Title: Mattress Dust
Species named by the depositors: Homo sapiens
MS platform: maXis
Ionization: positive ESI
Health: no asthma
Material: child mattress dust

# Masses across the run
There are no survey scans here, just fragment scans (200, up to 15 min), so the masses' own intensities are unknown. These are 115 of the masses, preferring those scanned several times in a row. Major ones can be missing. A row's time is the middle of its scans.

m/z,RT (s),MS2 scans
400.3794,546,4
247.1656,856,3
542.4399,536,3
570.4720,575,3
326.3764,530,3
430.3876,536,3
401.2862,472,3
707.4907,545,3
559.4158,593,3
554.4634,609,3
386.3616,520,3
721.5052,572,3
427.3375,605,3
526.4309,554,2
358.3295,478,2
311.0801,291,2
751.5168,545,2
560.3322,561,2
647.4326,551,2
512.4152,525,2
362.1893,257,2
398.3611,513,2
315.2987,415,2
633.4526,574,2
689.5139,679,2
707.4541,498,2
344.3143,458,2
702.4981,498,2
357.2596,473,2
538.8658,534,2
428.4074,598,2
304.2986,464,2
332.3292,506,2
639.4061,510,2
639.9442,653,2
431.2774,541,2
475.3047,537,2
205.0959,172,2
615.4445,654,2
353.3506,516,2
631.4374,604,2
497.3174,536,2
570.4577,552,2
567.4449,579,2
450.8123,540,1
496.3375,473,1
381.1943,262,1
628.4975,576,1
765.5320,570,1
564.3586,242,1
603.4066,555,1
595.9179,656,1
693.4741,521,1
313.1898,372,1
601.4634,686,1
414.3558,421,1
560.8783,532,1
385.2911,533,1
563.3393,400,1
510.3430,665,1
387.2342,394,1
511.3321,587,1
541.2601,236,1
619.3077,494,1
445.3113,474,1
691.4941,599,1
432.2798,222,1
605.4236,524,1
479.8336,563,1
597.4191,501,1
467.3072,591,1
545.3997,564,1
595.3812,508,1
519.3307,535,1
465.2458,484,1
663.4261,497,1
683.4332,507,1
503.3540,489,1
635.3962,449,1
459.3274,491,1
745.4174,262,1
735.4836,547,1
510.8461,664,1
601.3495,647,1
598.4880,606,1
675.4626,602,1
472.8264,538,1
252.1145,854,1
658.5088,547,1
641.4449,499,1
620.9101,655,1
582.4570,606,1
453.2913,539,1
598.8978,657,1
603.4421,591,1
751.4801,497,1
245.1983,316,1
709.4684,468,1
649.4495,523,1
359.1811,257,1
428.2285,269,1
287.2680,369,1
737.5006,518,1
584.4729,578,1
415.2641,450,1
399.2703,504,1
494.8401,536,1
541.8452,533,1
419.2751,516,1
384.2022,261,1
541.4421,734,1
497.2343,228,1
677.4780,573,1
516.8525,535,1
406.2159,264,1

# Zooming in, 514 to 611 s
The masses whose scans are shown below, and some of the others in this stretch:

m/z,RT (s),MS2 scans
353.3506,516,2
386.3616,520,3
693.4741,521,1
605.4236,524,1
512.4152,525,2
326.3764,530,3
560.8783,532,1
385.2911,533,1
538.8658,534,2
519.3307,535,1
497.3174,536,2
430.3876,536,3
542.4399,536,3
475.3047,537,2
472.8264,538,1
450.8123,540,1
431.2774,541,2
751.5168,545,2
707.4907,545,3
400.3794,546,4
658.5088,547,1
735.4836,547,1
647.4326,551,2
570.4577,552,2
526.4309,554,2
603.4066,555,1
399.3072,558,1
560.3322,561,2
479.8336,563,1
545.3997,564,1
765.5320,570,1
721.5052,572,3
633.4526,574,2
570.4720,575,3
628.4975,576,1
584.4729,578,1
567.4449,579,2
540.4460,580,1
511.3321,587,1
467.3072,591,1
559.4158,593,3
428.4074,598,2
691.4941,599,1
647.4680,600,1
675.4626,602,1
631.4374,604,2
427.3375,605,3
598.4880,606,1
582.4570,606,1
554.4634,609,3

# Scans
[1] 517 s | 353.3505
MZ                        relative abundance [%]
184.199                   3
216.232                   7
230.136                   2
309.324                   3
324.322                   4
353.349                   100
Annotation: Tentative composition C22H45N2O+. This scan alone may not settle the call. (p = 0.77).
Peak assignments: 216.232 = C13H30NO+; 309.324 = C20H41N2+; 353.349 = C22H45N2O+ (precursor)

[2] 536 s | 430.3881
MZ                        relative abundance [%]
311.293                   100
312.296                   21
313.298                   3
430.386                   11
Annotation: Tentatively bis(2-hydroxyethyl)-methyl-(2-octadecanoyloxyethyl)azanium, CCCCCCCCCCCCCCCCCC(=O)OCC[N+](C)(CCO)CCO or a related isomer (C25H52NO4, [M]+). (p = 0.62).
Peak assignments: 311.293 = C20H39O2+; 430.386 = C25H52NO4+ (precursor)

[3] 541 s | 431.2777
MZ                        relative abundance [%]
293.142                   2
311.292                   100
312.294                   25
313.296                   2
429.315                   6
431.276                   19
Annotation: Tentative composition C26H39O5+. This scan alone may not settle the call.

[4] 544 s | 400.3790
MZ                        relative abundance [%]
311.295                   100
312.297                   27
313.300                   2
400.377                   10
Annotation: Tentatively 2-hydroxyethyl-dimethyl-(2-octadecanoyloxyethyl)azanium, CCCCCCCCCCCCCCCCCC(=O)OCC[N+](C)(C)CCO or a related isomer (C24H50NO3, [M]+). (p = 0.59).
Peak assignments: 311.295 = C20H39O2+; 400.377 = C24H50NO3+ (precursor)

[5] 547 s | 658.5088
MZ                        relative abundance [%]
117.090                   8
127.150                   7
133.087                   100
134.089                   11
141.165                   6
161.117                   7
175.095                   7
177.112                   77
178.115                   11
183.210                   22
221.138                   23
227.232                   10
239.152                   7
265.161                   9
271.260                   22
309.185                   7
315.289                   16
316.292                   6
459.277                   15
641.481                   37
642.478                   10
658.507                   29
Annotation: Tentatively C13-Alcohol-10-ethoxylate, CCCCCCCCCCCCCOCCOCCOCCOCCOCCOCCOCCOCCOCCOCCO or a related isomer (C33H68O11, [M+NH4]+). (p = 0.52). Likely class: Organooxygen compounds.
Peak assignments: 117.090 = C6H13O2+; 127.150 = C9H19+; 141.165 = C10H21+; 161.117 = C8H17O3+; 175.095 = C8H15O4+; 183.210 = C13H27+; 221.138 = C10H21O5+; 271.260 = C17H35O2+; 309.185 = C21H25O2+; 315.289 = C19H39O3+; 459.277 = C20H43O11+; 641.481 = C33H69O11+; 642.478 = C32H68NO11+; 658.507 = C33H72NO11+ (precursor)
Structure candidates for C33H68O11 [M+NH4]+, most likely first: 41% C13-Alcohol-10-ethoxylate, CCCCCCCCCCCCCOCCOCCOCCOCCOCCOCCOCCOCCOCCOCCO; 4% CC(C)CCCCCCCCCCOCCOCCOCCOCCOCCOCCOCCOCCOCCOCCO; 55% other

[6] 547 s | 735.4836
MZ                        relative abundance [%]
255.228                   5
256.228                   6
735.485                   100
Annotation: Ion formula C36H72NaO13+; adduct and structure open. Another ion of the same compound would help confirm this.

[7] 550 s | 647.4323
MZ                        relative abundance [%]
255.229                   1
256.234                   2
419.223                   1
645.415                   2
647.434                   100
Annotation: Ion formula C32H64NaO11+; adduct and structure open. Another ion of the same compound would help confirm this.

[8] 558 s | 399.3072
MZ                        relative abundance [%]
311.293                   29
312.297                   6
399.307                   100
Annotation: Tentatively 2-[2-[2-(2-tridecan-7-yloxyethoxy)ethoxy]ethoxy]ethanol, CCCCCCC(CCCCCC)OCCOCCOCCOCCO or a related isomer (C21H44O5, [M+Na]+). (p = 0.52). Likely class: Organooxygen compounds. Another ion of the same compound would help confirm this.
Peak assignments: 311.293 = C20H39O2+; 399.307 = C21H44NaO5+ (precursor)

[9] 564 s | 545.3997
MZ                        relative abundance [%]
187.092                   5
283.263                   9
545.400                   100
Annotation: Likely formula C28H58O8 ([M+Na]+, ion C28H58NaO8+). Another ion of the same compound would help confirm this. (p = 0.75).
Peak assignments: 187.092 = C7H16NaO4+; 283.263 = C18H35O2+; 545.400 = C28H58NaO8+ (precursor)

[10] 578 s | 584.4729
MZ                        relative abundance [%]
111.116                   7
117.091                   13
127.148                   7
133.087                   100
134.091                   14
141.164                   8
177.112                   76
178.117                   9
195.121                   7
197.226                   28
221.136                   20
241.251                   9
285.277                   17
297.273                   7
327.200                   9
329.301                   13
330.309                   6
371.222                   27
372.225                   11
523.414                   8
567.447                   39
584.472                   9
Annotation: Tentatively CCCCCCCCCCCCCCOCCOCCOCCOCCOCCOCCOCCOCCO or a related isomer (C30H62O9, [M+NH4]+). (p = 0.52). Likely class: Organooxygen compounds.
Peak assignments: 111.116 = C8H15+; 117.091 = C6H13O2+; 127.148 = C9H19+; 141.164 = C10H21+; 195.121 = C8H19O5+; 197.226 = C14H29+; 221.136 = C10H21O5+; 241.251 = C16H33O+; 285.277 = C18H37O2+; 327.200 = C14H31O8+; 567.447 = C30H63O9+; 584.472 = C30H66NO9+ (precursor)

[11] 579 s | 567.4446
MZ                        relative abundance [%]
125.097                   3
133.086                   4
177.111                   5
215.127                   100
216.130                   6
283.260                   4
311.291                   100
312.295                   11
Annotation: Comes out with scan 10, and the two masses fit one molecule, C30H62O9, as [M+NH4]+ there and [M+H]+ here. That would make the ion C30H63O9+.
Peak assignments: 215.127 = C11H19O4+; 283.260 = C18H35O2+; 311.291 = C20H39O2+
Structure candidates for C30H62O9 [M+H]+, most likely first: 31% CCCCCCCCCCCCCCOCCOCCOCCOCCOCCOCCOCCOCCO; 69% other

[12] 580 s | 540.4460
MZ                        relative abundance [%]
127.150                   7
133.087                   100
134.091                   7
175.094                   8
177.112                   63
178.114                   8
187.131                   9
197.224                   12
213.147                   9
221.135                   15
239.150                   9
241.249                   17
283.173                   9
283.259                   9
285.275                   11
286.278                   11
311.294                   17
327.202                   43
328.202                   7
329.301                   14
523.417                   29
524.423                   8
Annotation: Likely formula C28H58O8 ([M+NH4]+, ion C28H62NO8+). (p = 0.83). Likely class: Organooxygen compounds. This scan alone may not settle the call.
Peak assignments: 127.150 = C9H19+; 175.094 = C8H15O4+; 187.131 = C10H19O3+; 197.224 = C14H29+; 213.147 = C12H21O3+; 239.150 = C10H23O6+; 283.173 = C12H27O7+; 285.275 = C18H37O2+; 327.202 = C14H31O8+; 523.417 = C28H59O8+
Structure candidates for C28H58O8 [M+NH4]+, most likely first: 36% CCCCCCCCCCCCCCOCCOCCOCCOCCOCCOCCOCCO; 64% other

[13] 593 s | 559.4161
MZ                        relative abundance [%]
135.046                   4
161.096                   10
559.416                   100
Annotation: Tentative composition C29H60NaO8+. (p = 0.72). Likely class: Organooxygen compounds. This scan alone may not settle the call.
Peak assignments: 135.046 = C8H7O2+; 161.096 = C11H13O+; 559.416 = C29H60NaO8+ (precursor)
Structure candidates for C29H60O8 [M+Na]+, most likely first: 23% CCCCCCCCCCCCCOCCOCCOCCOCCOCCOCCOCCOCC; 9% CCCCCCCCCCCCCCCOCCOCCOCCOCCOCCOCCOCCO; 68% other

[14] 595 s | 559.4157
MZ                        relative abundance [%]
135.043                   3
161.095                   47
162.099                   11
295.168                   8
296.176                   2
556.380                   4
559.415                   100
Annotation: Tentative composition C29H60NaO8+. (p = 0.72). Likely class: Organooxygen compounds. This scan alone may not settle the call.
Structure candidates for C29H60O8 [M+Na]+, most likely first: 23% CCCCCCCCCCCCCOCCOCCOCCOCCOCCOCCOCCOCC; 9% CCCCCCCCCCCCCCCOCCOCCOCCOCCOCCOCCOCCO; 68% other

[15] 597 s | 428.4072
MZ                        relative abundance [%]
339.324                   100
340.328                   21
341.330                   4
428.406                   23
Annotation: Likely formula C26H54NO3 ([M]+, ion C26H54NO3+). (p = 0.81).
Peak assignments: 339.324 = C22H43O2+; 428.406 = C26H54NO3+ (precursor)
Structure candidates for C26H54NO3 [M]+, most likely first: 17% CCCCCCCCCCCCCCCCCCCC(=O)OCC[N+](C)(C)CCO (in silico); 83% other

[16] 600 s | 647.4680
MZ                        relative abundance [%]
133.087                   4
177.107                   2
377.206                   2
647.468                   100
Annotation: Tentative composition C33H68NaO10+. This scan alone may not settle the call.

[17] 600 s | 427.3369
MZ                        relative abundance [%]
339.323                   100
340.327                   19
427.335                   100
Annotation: Tentatively 2-[2-[2-(2-pentadecoxyethoxy)ethoxy]ethoxy]ethanol, CCCCCCCCCCCCCCCOCCOCCOCCOCCO or a related isomer (C23H48O5, [M+Na]+). (p = 0.60). Likely class: Organooxygen compounds. Another ion of the same compound would help confirm this.
Peak assignments: 339.323 = C22H43O2+; 427.335 = C23H48NaO5+ (precursor)

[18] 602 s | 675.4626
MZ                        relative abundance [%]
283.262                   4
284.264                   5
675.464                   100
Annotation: Ion formula C34H68NaO11+; adduct and structure open. Another ion of the same compound would help confirm this.

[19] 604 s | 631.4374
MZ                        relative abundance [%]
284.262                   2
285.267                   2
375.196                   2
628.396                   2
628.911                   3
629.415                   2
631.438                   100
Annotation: Ion formula C32H64NaO10+; adduct and structure open. Another ion of the same compound would help confirm this.

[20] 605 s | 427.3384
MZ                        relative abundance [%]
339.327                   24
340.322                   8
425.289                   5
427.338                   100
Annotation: Tentatively 2-[2-[2-(2-pentadecoxyethoxy)ethoxy]ethoxy]ethanol, CCCCCCCCCCCCCCCOCCOCCOCCOCCO or a related isomer (C23H48O5, [M+Na]+). (p = 0.64). Likely class: Organooxygen compounds. Another ion of the same compound would help confirm this.
Peak assignments: 339.327 = C22H43O2+; 427.338 = C23H48NaO5+ (precursor)

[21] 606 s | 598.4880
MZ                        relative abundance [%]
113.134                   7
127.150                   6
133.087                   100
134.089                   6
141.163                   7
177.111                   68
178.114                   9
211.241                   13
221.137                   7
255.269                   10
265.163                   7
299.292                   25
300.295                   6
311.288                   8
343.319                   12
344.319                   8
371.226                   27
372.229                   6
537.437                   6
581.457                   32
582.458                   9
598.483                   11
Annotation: Tentatively CCCCCCCCCCCCCCCOCCOCCOCCOCCOCCOCCOCCOCCO or a related isomer (C31H64O9, [M+NH4]+). (p = 0.51). Likely class: Organooxygen compounds.
Peak assignments: 113.134 = C8H17+; 141.163 = C10H21+; 211.241 = C15H31+; 255.269 = C17H35O+; 265.163 = C12H25O6+; 299.292 = C19H39O2+; 371.226 = C16H35O9+; 537.437 = C29H61O8+; 581.457 = C31H65O9+; 598.483 = C31H68NO9+ (precursor)
Structure candidates for C31H64O9 [M+NH4]+, most likely first: 41% CCCCCCCCCCCCCCCOCCOCCOCCOCCOCCOCCOCCOCCO; 59% other

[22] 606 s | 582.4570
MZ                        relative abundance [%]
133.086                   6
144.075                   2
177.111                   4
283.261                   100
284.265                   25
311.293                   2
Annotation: Likely CCCCCCCCCCCCCCCC(=O)OCCOCCOCCOCCOCCOCCOCCO or a close isomer (C30H60O9, [M+NH4]+). (p = 0.74). Likely class: Fatty Acyls.
Peak assignments: 283.261 = C18H35O2+

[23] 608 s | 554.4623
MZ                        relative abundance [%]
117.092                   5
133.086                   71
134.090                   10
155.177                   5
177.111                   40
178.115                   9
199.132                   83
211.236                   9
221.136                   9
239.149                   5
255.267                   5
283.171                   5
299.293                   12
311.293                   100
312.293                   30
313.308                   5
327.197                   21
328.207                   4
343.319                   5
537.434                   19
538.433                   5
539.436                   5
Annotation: Likely formula C29H60O8 ([M+NH4]+, ion C29H64NO8+). (p = 0.93). Likely class: Organooxygen compounds. This scan alone may not settle the call.
Peak assignments: 117.092 = C6H13O2+; 199.132 = C11H19O3+; 239.149 = C10H23O6+; 255.267 = C17H35O+; 299.293 = C19H39O2+; 327.197 = C14H31O8+; 537.434 = C29H61O8+; 538.433 = C28H60NO8+
Structure candidates for C29H60O8 [M+NH4]+, most likely first: 49% CCCCCCCCCCCCCCCOCCOCCOCCOCCOCCOCCOCCO; 51% other

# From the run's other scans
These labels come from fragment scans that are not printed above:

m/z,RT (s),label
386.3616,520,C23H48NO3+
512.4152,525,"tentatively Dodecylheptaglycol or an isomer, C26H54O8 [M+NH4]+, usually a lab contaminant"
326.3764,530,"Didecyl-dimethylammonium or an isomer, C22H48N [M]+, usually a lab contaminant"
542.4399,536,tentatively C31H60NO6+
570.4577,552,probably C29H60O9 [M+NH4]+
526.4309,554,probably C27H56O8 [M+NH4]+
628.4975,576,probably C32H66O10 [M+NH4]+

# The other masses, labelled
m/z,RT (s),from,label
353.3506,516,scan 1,tentatively C22H45N2O+
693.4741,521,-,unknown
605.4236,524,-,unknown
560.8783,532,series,"likely a PEG-type polymer or detergent, one of a series 44.026 Da apart in neutral mass"
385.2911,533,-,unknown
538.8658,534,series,"likely a PEG-type polymer or detergent, one of a series 44.026 Da apart in neutral mass"
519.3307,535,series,"likely a PEG-type polymer or detergent, one of a series 44.026 Da apart in neutral mass"
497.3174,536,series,"likely a PEG-type polymer or detergent, one of a series 44.026 Da apart in neutral mass"
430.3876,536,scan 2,"tentatively bis(2-hydroxyethyl)-methyl-(2-octadecanoyloxyethyl)azanium or an isomer, C25H52NO4 [M]+, usually a lab contaminant"
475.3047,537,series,"likely a PEG-type polymer or detergent, one of a series 44.026 Da apart in neutral mass"
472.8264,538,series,"likely a PEG-type polymer or detergent, one of a series 44.026 Da apart in neutral mass"
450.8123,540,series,"likely a PEG-type polymer or detergent, one of a series 44.026 Da apart in neutral mass"
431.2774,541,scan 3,"tentatively C26H39O5+, in a PEG-type series, so probably a contaminant"
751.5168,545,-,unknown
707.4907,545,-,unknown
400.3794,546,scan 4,"tentatively 2-hydroxyethyl-dimethyl-(2-octadecanoyloxyethyl)azanium or an isomer, C24H50NO3 [M]+, usually a lab contaminant"
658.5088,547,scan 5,"tentatively C13-Alcohol-10-ethoxylate or an isomer, C33H68O11 [M+NH4]+, usually a lab contaminant"
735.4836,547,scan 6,probably C36H72NaO13+
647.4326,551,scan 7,probably C32H64NaO11+
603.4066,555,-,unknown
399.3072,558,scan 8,"tentatively 2-[2-[2-(2-tridecan-7-yloxyethoxy)ethoxy]ethoxy]ethanol or an isomer, C21H44O5 [M+Na]+, usually a lab contaminant"
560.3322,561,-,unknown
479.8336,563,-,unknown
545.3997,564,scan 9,probably C28H58O8 [M+Na]+
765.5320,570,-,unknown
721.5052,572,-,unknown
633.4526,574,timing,probably [M+Na]+ of the molecule that gives 628.4975 (C32H66O10)
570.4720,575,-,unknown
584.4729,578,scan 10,"tentatively CCCCCCCCCCCCCCOCCOCCOCCOCCOCCOCCOCCOCCO or an isomer, C30H62O9 [M+NH4]+, usually a lab contaminant"
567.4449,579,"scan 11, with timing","probably [M+H]+ of the molecule that gives 584.4729 (tentatively CCCCCCCCCCCCCCOCCOCCOCCOCCOCCOCCOCCOCCO or an isomer), usually a lab contaminant"
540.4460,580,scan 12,probably C28H58O8 [M+NH4]+
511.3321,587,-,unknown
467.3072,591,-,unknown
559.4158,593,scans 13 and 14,tentatively C29H60NaO8+
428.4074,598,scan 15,probably C26H54NO3 [M]+
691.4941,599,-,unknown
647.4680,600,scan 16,tentatively C33H68NaO10+
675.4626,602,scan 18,probably C34H68NaO11+
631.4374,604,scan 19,probably C32H64NaO10+
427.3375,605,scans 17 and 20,"tentatively 2-[2-[2-(2-pentadecoxyethoxy)ethoxy]ethoxy]ethanol or an isomer, C23H48O5 [M+Na]+, usually a lab contaminant"
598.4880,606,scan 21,"tentatively CCCCCCCCCCCCCCCOCCOCCOCCOCCOCCOCCOCCOCCO or an isomer, C31H64O9 [M+NH4]+, usually a lab contaminant"
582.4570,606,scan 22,"likely CCCCCCCCCCCCCCCC(=O)OCCOCCOCCOCCOCCOCCOCCO or an isomer, C30H60O9 [M+NH4]+, usually a lab contaminant"
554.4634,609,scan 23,probably C29H60O8 [M+NH4]+

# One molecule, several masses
- At 576 s, 2 masses probably come from one molecule, C32H66O10: 628.4975 [M+NH4]+ and 633.4526 [M+Na]+.
- At 578 s, 2 masses probably come from one molecule, tentatively CCCCCCCCCCCCCCOCCOCCOCCOCCOCCOCCOCCOCCO or an isomer (C30H62O9), usually a lab contaminant: 584.4729 [M+NH4]+ and 567.4449 [M+H]+.